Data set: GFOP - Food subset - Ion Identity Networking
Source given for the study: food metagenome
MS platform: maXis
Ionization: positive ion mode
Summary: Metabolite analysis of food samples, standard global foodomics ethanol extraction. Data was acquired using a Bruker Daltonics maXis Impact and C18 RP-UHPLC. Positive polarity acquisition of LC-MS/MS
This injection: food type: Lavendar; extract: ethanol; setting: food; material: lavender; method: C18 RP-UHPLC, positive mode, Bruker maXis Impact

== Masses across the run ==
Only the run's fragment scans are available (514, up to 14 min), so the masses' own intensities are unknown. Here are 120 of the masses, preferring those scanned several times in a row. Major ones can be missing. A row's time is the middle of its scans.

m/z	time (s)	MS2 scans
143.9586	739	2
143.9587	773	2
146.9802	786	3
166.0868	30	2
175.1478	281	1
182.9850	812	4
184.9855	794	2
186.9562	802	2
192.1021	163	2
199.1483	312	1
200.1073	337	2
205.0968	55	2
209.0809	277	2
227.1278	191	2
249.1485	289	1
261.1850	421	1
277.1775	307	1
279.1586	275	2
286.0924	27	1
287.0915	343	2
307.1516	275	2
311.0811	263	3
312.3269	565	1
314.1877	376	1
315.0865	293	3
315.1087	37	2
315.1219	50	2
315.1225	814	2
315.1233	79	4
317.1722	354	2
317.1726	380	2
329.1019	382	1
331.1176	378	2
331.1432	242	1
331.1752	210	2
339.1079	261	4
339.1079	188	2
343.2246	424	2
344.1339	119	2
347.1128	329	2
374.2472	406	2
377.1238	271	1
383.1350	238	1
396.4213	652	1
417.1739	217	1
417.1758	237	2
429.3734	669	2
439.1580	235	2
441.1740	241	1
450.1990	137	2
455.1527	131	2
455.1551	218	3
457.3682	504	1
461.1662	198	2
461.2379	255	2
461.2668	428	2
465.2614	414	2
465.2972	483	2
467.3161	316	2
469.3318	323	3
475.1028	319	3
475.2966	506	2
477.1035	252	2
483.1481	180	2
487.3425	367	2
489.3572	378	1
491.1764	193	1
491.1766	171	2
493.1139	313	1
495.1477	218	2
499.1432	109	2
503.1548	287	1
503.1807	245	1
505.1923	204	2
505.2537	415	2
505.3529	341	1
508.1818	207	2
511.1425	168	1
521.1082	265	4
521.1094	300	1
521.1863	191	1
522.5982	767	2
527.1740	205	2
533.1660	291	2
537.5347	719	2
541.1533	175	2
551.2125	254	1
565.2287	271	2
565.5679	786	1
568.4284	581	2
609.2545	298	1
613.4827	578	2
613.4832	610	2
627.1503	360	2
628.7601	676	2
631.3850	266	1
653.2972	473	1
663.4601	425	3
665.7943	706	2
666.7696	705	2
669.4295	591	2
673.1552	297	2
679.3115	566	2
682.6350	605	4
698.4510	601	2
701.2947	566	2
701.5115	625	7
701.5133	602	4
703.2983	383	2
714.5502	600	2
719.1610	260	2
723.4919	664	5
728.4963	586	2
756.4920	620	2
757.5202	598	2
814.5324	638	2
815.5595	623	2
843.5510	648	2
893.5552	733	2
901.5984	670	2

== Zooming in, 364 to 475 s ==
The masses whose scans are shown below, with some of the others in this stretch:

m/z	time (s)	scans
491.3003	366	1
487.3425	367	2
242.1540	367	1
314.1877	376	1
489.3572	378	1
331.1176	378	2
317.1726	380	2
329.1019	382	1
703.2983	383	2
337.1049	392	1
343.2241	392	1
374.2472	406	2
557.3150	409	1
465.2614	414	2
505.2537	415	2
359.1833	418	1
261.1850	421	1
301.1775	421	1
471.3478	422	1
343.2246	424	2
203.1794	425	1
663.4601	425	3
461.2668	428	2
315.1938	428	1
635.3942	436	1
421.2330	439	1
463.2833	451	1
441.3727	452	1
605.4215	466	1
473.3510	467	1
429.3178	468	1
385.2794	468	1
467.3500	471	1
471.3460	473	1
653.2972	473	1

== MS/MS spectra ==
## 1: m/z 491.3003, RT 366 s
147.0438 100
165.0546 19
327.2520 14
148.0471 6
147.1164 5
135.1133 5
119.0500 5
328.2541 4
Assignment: Likely formula C28H42O7 ([M+H]+, ion C28H43O7+). Confidence 0.82.
Annotated peaks: 327.2520 = C19H35O4+; 165.0546 = C9H9O3+; 147.1164 = C11H15+; 147.0438 = C9H7O2+; 119.0500 = C8H7O+

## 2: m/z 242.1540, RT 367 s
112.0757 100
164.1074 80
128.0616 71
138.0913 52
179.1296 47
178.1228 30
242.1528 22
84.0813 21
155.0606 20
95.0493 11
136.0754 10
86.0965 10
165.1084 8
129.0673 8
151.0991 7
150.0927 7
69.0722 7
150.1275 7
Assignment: Ion formula C16H20NO+; adduct and structure open. Confidence 0.98. Class: Piperidines.
Annotated peaks: 242.1528 = precursor; 179.1296 = C11H17NO+•; 178.1228 = C11H16NO+; 164.1074 = C10H14NO+; 150.1275 = C10H16N+; 138.0913 = C8H12NO+; 136.0754 = C8H10NO+; 128.0616 = C10H8+•; 112.0757 = C6H10NO+; 95.0493 = C6H7O+; 86.0965 = C5H12N+; 84.0813 = C5H10N+

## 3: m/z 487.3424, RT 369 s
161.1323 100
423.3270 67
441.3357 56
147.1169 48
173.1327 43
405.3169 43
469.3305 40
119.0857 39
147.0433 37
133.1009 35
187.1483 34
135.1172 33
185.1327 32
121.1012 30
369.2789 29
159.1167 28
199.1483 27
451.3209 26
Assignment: Ion formula C30H47O5+; adduct and structure open. This scan alone may not settle the call. Confidence 0.96.
Annotated peaks: 469.3305 = C30H45O4+; 451.3209 = C30H43O3+; 441.3357 = C29H45O3+; 423.3270 = C29H43O2+; 369.2789 = C25H37O2+; 199.1483 = C15H19+; 187.1483 = C14H19+; 185.1327 = C14H17+; 173.1327 = C13H17+; 161.1323 = C12H17+; 159.1167 = C12H15+; 147.1169 = C11H15+; 147.0433 = C9H7O2+; 135.1172 = C10H15+; 133.1009 = C10H13+; 121.1012 = C9H13+; 119.0857 = C9H11+

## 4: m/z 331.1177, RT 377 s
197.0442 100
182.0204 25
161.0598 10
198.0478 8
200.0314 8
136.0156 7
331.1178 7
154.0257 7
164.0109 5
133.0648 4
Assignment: Level 3: related to the [M+H]+ ion of a known compound, COc1ccc(C=CC(=O)c2ccc(OC)cc2OC)cc1, with +O2 (+31.9898 Da). That gives C18H18O6 ([M+H]+). Probably two more oxygens; the site is not known. The link is tentative.
Annotated peaks: 331.1178 = precursor; 197.0442 = C9H9O5+; 182.0204 = C8H6O5+•; 161.0598 = C10H9O2+; 133.0648 = C9H9O+

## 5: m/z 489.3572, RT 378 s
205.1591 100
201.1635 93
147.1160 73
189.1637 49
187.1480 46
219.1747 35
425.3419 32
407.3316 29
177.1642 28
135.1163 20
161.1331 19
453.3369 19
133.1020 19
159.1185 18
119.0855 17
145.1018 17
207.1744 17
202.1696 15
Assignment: Level 2: euscaphic acid | C30H48O5 | [M+H]+ | CC1CCC2(C(=O)O)CCC3(C)C(=CCC4C5(C)CC(O)C(O)C(C)(C)C5CCC43C)C2C1(C)O The spectrum does not separate it from arjunic acid (CC1(C)CCC2(C(=O)O)CCC3(C)C(=CCC4C5(C)CC(O)C(O)C(C)(C)C5CCC43C)C2C1O). Class: Lipids and lipid-like molecules > Prenol lipids.
Annotated peaks: 453.3369 = C30H45O3+; 425.3419 = C29H45O2+; 407.3316 = C29H43O+; 219.1747 = C15H23O+; 207.1744 = C14H23O+; 205.1591 = C14H21O+; 201.1635 = C15H21+; 189.1637 = C14H21+; 187.1480 = C14H19+; 177.1642 = C13H21+; 161.1331 = C12H17+; 147.1160 = C11H15+; 145.1018 = C11H13+; 135.1163 = C10H15+; 133.1020 = C10H13+; 119.0855 = C9H11+

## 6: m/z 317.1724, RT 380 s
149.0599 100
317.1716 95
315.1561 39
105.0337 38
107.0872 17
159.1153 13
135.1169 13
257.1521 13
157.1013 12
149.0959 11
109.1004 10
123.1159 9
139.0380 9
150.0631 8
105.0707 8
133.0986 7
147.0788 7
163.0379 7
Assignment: Precursor loses C2H4O2 to 257.1521. Fragments with one fitting formula: 149.0959 C10H13O+, 135.1169 C10H15+. Formula: undetermined. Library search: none.

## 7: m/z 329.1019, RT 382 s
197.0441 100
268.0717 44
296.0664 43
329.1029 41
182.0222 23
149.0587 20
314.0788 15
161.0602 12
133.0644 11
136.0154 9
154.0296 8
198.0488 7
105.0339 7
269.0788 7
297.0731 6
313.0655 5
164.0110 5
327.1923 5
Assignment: Likely formula C18H16O6 ([M+H]+, ion C18H17O6+). Confidence 0.72.
Annotated peaks: 329.1029 = precursor; 314.0788 = C17H14O6+•; 197.0441 = C9H9O5+; 161.0602 = C10H9O2+; 133.0644 = C9H9O+; 105.0339 = C7H5O+
Candidates for C18H16O6 [M+H]+, with the chance of each: 10% COc1cc(-c2cc(=O)c3c(O)c(O)c(OC)cc3o2)ccc1C; 90% other

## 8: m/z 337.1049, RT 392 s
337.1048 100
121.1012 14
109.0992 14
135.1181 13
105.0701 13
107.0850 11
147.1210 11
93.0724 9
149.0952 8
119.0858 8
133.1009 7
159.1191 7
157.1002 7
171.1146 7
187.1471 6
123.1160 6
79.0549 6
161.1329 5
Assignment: Likely formula C18H18O5 ([M+Na]+, ion C18H18NaO5+).

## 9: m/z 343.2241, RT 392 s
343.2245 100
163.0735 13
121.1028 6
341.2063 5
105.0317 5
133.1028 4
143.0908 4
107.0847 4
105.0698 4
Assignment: [M+Na]+ of C20H32O3; best candidate, uncertain: Grindelic acid, CC1=CCC2C(C)(C)CCCC2(C)C12CCC(C)(CC(=O)O)O2. Confidence 0.66.
Annotated peaks: 343.2245 = precursor; 163.0735 = C8H12NaO2+; 107.0847 = C8H11+; 105.0698 = C8H9+; 105.0317 = C5H6NaO+
Candidates for C20H32O3 [M+Na]+, with the chance of each: 66% Grindelic acid, CC1=CCC2C(C)(C)CCCC2(C)C12CCC(C)(CC(=O)O)O2; 34% other

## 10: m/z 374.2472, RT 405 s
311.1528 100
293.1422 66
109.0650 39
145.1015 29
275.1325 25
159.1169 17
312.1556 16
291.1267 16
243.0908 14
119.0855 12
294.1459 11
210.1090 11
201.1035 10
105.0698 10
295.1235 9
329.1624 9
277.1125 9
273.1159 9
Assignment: Fragments with one fitting formula: 159.1169 C12H15+, 145.1015 C11H13+, 119.0855 C9H11+, 109.0650 C7H9O+, 105.0698 C8H9+. Formula: undetermined. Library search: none.

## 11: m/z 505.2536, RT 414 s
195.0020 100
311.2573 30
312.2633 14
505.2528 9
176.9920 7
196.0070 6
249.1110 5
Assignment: Likely formula C22H43O9P ([M+Na]+, ion C22H43NaO9P+). Confidence 0.94. Class: Glycerophospholipids.
Annotated peaks: 505.2528 = precursor; 311.2573 = C19H35O3+; 195.0020 = C3H9NaO6P+; 176.9920 = C3H7NaO5P+

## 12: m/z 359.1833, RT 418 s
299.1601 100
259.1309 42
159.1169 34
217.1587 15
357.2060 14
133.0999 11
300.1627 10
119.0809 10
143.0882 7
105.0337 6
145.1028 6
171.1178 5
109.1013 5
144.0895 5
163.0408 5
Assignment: Ion formula probably C19H28NaO5+.

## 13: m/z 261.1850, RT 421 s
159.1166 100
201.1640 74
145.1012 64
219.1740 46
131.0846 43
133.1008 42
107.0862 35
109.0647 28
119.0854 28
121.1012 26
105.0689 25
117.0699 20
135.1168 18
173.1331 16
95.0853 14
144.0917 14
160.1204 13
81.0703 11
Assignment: Ion formula C17H25O2+; adduct and structure open. Confidence 1.00. Class: Prenol lipids.
Annotated peaks: 219.1740 = C15H23O+; 201.1640 = C15H21+; 173.1331 = C13H17+; 159.1166 = C12H15+; 145.1012 = C11H13+; 135.1168 = C10H15+; 133.1008 = C10H13+; 131.0846 = C10H11+; 121.1012 = C9H13+; 119.0854 = C9H11+; 117.0699 = C9H9+; 109.0647 = C7H9O+; 107.0862 = C8H11+; 105.0689 = C8H9+; 95.0853 = C7H11+; 81.0703 = C6H9+

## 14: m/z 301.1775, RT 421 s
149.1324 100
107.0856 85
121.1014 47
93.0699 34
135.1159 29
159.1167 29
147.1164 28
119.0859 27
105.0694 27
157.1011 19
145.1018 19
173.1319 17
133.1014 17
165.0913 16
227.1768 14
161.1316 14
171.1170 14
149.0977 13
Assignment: Precursor loses C2H2O3 to 227.1768. Fragments with one fitting formula: 165.0913 C10H13O2+, 159.1167 C12H15+, 149.1324 C11H17+, 147.1164 C11H15+, 133.1014 C10H13+, 121.1014 C9H13+, 119.0859 C9H11+, 107.0856 C8H11+, 105.0694 C8H9+, 93.0699 C7H9+. Formula: undetermined. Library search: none.

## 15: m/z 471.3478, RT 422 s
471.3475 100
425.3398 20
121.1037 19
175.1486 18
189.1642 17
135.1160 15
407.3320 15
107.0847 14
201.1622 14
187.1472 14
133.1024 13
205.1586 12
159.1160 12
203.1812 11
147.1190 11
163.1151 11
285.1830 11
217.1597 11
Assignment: Ion formula C30H47O4+; adduct and structure open.

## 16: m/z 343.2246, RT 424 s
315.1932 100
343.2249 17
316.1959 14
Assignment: [M+Na]+ of C20H32O3; a weak lead is 11-(3,4-dimethyl-5-propylfuran-2-yl)undec-10-enoic acid, CCCc1oc(C=CCCCCCCCCC(=O)O)c(C)c1C or something close to it. Another ion of the same compound would help confirm this. Confidence 0.55.
Annotated peaks: 343.2249 = precursor; 315.1932 = C18H28NaO3+

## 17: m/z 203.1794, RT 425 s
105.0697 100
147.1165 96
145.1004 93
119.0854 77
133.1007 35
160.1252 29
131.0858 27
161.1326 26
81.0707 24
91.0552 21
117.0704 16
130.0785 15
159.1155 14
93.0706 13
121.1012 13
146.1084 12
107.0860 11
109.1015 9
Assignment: Ion formula C15H23+; adduct and structure open. Confidence 1.00.
Annotated peaks: 161.1326 = C12H17+; 160.1252 = C12H16+•; 147.1165 = C11H15+; 146.1084 = C11H14+•; 145.1004 = C11H13+; 133.1007 = C10H13+; 131.0858 = C10H11+; 121.1012 = C9H13+; 119.0854 = C9H11+; 117.0704 = C9H9+; 109.1015 = C8H13+; 107.0860 = C8H11+; 105.0697 = C8H9+; 93.0706 = C7H9+; 81.0707 = C6H9+

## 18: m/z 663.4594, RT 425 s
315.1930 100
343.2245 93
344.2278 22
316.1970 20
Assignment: Comes out with scan 16, and the two masses fit one molecule, C20H32O3, as [M+Na]+ there and [2M+Na]+ here. That would make the ion C40H64NaO6+.
Annotated peaks: 343.2245 = C20H32NaO3+; 315.1930 = C18H28NaO3+

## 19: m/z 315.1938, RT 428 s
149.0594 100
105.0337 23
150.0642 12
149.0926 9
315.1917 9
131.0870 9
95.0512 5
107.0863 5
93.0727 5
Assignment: [M+Na]+ of C18H28O3; best candidate, uncertain: 2-nonoxyethyl benzoate, CCCCCCCCCOCCOC(=O)c1ccccc1. Confidence 0.66.
Annotated peaks: 315.1917 = precursor; 149.0594 = C9H9O2+; 107.0863 = C8H11+; 105.0337 = C7H5O+
Candidates for C18H28O3 [M+Na]+, with the chance of each: 66% 2-nonoxyethyl benzoate, CCCCCCCCCOCCOC(=O)c1ccccc1; 34% other

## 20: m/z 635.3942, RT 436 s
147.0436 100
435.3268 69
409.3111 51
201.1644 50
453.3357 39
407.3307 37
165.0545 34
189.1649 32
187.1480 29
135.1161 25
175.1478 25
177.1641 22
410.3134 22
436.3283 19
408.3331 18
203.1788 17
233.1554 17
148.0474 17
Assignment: Likely formula C39H54O7 ([M+H]+, ion C39H55O7+). Confidence 0.96.
Annotated peaks: 453.3357 = C30H45O3+; 435.3268 = C30H43O2+; 409.3111 = C28H41O2+; 407.3307 = C29H43O+; 203.1788 = C15H23+; 201.1644 = C15H21+; 187.1480 = C14H19+; 177.1641 = C13H21+; 175.1478 = C13H19+; 165.0545 = C9H9O3+; 147.0436 = C9H7O2+; 135.1161 = C10H15+

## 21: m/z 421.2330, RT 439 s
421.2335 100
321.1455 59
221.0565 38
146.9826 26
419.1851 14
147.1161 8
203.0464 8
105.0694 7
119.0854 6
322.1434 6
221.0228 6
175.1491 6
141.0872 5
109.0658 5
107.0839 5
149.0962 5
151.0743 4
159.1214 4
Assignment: Ion formula C18H39NaO7P+; adduct and structure open. This scan alone may not settle the call.

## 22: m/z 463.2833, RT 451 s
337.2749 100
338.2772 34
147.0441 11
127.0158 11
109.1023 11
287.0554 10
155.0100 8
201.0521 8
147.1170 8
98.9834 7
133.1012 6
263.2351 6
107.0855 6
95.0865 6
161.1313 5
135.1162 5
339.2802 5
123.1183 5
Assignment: Ion formula C23H44O7P+; adduct and structure open.

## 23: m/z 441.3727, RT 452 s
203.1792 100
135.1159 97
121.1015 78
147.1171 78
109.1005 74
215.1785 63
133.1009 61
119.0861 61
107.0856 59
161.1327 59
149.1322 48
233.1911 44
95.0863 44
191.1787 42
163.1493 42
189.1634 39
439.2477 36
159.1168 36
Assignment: Ion formula C30H49O2+; adduct and structure open. Confidence 1.00. Class: Prenol lipids.
Annotated peaks: 203.1792 = C15H23+; 191.1787 = C14H23+; 189.1634 = C14H21+; 161.1327 = C12H17+; 159.1168 = C12H15+; 149.1322 = C11H17+; 147.1171 = C11H15+; 135.1159 = C10H15+; 133.1009 = C10H13+; 121.1015 = C9H13+; 119.0861 = C9H11+; 109.1005 = C8H13+; 107.0856 = C8H11+; 95.0863 = C7H11+

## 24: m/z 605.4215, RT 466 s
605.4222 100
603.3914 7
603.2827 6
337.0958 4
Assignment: Ion formula probably C30H62NaO10+. Another ion of the same compound would help confirm this.

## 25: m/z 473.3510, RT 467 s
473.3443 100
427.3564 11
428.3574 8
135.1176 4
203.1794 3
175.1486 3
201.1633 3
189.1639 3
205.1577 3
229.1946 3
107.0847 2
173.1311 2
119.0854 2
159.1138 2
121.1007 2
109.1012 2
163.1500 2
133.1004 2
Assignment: Fragments with one fitting formula: 119.0854 C9H11+, 109.1012 C8H13+. Formula: undetermined. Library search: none.

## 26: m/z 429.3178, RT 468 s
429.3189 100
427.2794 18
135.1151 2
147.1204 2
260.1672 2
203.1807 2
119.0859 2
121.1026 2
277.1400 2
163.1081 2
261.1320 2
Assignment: Fragments with one fitting formula: 163.1081 C6H15N2O3+, 119.0859 C9H11+. Formula: undetermined. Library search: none.

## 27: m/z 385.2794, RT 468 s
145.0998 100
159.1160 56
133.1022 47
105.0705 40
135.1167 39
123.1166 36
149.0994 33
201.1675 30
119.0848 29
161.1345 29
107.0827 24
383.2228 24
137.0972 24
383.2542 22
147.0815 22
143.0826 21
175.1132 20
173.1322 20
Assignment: Fragments with one fitting formula: 173.1322 C13H17+, 135.1167 C10H15+, 123.1166 C9H15+. Formula: undetermined. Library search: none.

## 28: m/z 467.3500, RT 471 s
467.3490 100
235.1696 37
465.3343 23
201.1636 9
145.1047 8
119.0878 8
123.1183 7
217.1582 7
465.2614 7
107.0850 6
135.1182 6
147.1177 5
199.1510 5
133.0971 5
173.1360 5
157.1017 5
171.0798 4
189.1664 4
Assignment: Fragments with one fitting formula: 157.1017 C12H13+, 133.0971 C5H13N2O2+, 107.0850 C8H11+. Formula: undetermined. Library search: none.

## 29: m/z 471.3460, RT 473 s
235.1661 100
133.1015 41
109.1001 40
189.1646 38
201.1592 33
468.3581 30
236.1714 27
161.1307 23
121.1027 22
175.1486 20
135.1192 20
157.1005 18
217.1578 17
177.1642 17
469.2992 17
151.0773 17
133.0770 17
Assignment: Ion formula C30H47O4+; adduct and structure open. Some main peaks are unassigned, so the spectrum may be mixed.

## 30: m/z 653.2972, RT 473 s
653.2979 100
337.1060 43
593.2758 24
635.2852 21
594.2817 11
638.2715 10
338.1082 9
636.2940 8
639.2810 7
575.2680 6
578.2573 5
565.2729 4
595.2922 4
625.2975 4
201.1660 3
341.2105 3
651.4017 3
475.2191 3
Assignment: Ion formula probably C37H41N4O7+. Confidence 0.70.
Annotated peaks: 653.2979 = precursor; 639.2810 = C36H39N4O7+; 636.2940 = C37H40N4O6+•; 635.2852 = C37H39N4O6+; 595.2922 = C35H39N4O5+; 593.2758 = C35H37N4O5+; 475.2191 = C23H31N4O7+; 341.2105 = C22H29O3+; 337.1060 = C18H15N3O4+•

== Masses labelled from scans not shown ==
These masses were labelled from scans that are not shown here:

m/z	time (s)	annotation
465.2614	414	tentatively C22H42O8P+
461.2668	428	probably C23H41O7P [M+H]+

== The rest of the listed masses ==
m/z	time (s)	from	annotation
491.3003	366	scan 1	probably C28H42O7 [M+H]+
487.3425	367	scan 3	probably C30H47O5+
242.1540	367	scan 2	C16H20NO+
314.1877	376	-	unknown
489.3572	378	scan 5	putatively euscaphic acid or an isomer, C30H48O5 [M+H]+
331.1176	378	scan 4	probably C18H18O6 [M+H]+
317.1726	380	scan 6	unknown
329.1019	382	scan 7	probably C18H16O6 [M+H]+
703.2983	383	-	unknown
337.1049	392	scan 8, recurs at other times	probably C18H18O5 [M+Na]+ (perhaps background, or a peak's tail)
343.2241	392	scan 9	tentatively Grindelic acid, C20H32O3 [M+Na]+
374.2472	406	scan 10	unknown
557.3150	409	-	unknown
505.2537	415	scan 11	probably C22H43O9P [M+Na]+
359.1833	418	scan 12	tentatively C19H28NaO5+
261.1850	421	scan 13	C17H25O2+
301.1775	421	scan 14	unknown
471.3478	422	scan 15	probably C30H47O4+
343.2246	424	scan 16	tentatively 11-(3,4-dimethyl-5-propylfuran-2-yl)undec-10-enoic acid or an isomer, C20H32O3 [M+Na]+
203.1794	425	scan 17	C15H23+
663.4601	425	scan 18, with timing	probably [2M+Na]+ of the molecule that gives 343.2246 (C20H32O3)
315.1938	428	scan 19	tentatively 2-nonoxyethyl benzoate, C18H28O3 [M+Na]+, usually a lab contaminant
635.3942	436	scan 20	probably C39H54O7 [M+H]+
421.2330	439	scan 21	probably C18H39NaO7P+
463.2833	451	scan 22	probably C23H44O7P+
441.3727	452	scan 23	C30H49O2+
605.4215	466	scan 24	tentatively C30H62NaO10+
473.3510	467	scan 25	unknown
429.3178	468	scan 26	unknown
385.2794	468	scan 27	unknown
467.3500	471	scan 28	unknown
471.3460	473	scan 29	probably C30H47O4+ (the spectrum may be mixed)
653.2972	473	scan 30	tentatively C37H41N4O7+

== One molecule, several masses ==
- At 424 s, 2 masses probably come from one molecule, tentatively 11-(3,4-dimethyl-5-propylfuran-2-yl)undec-10-enoic acid or an isomer (C20H32O3): 343.2246 [M+Na]+ and 663.4601 [2M+Na]+.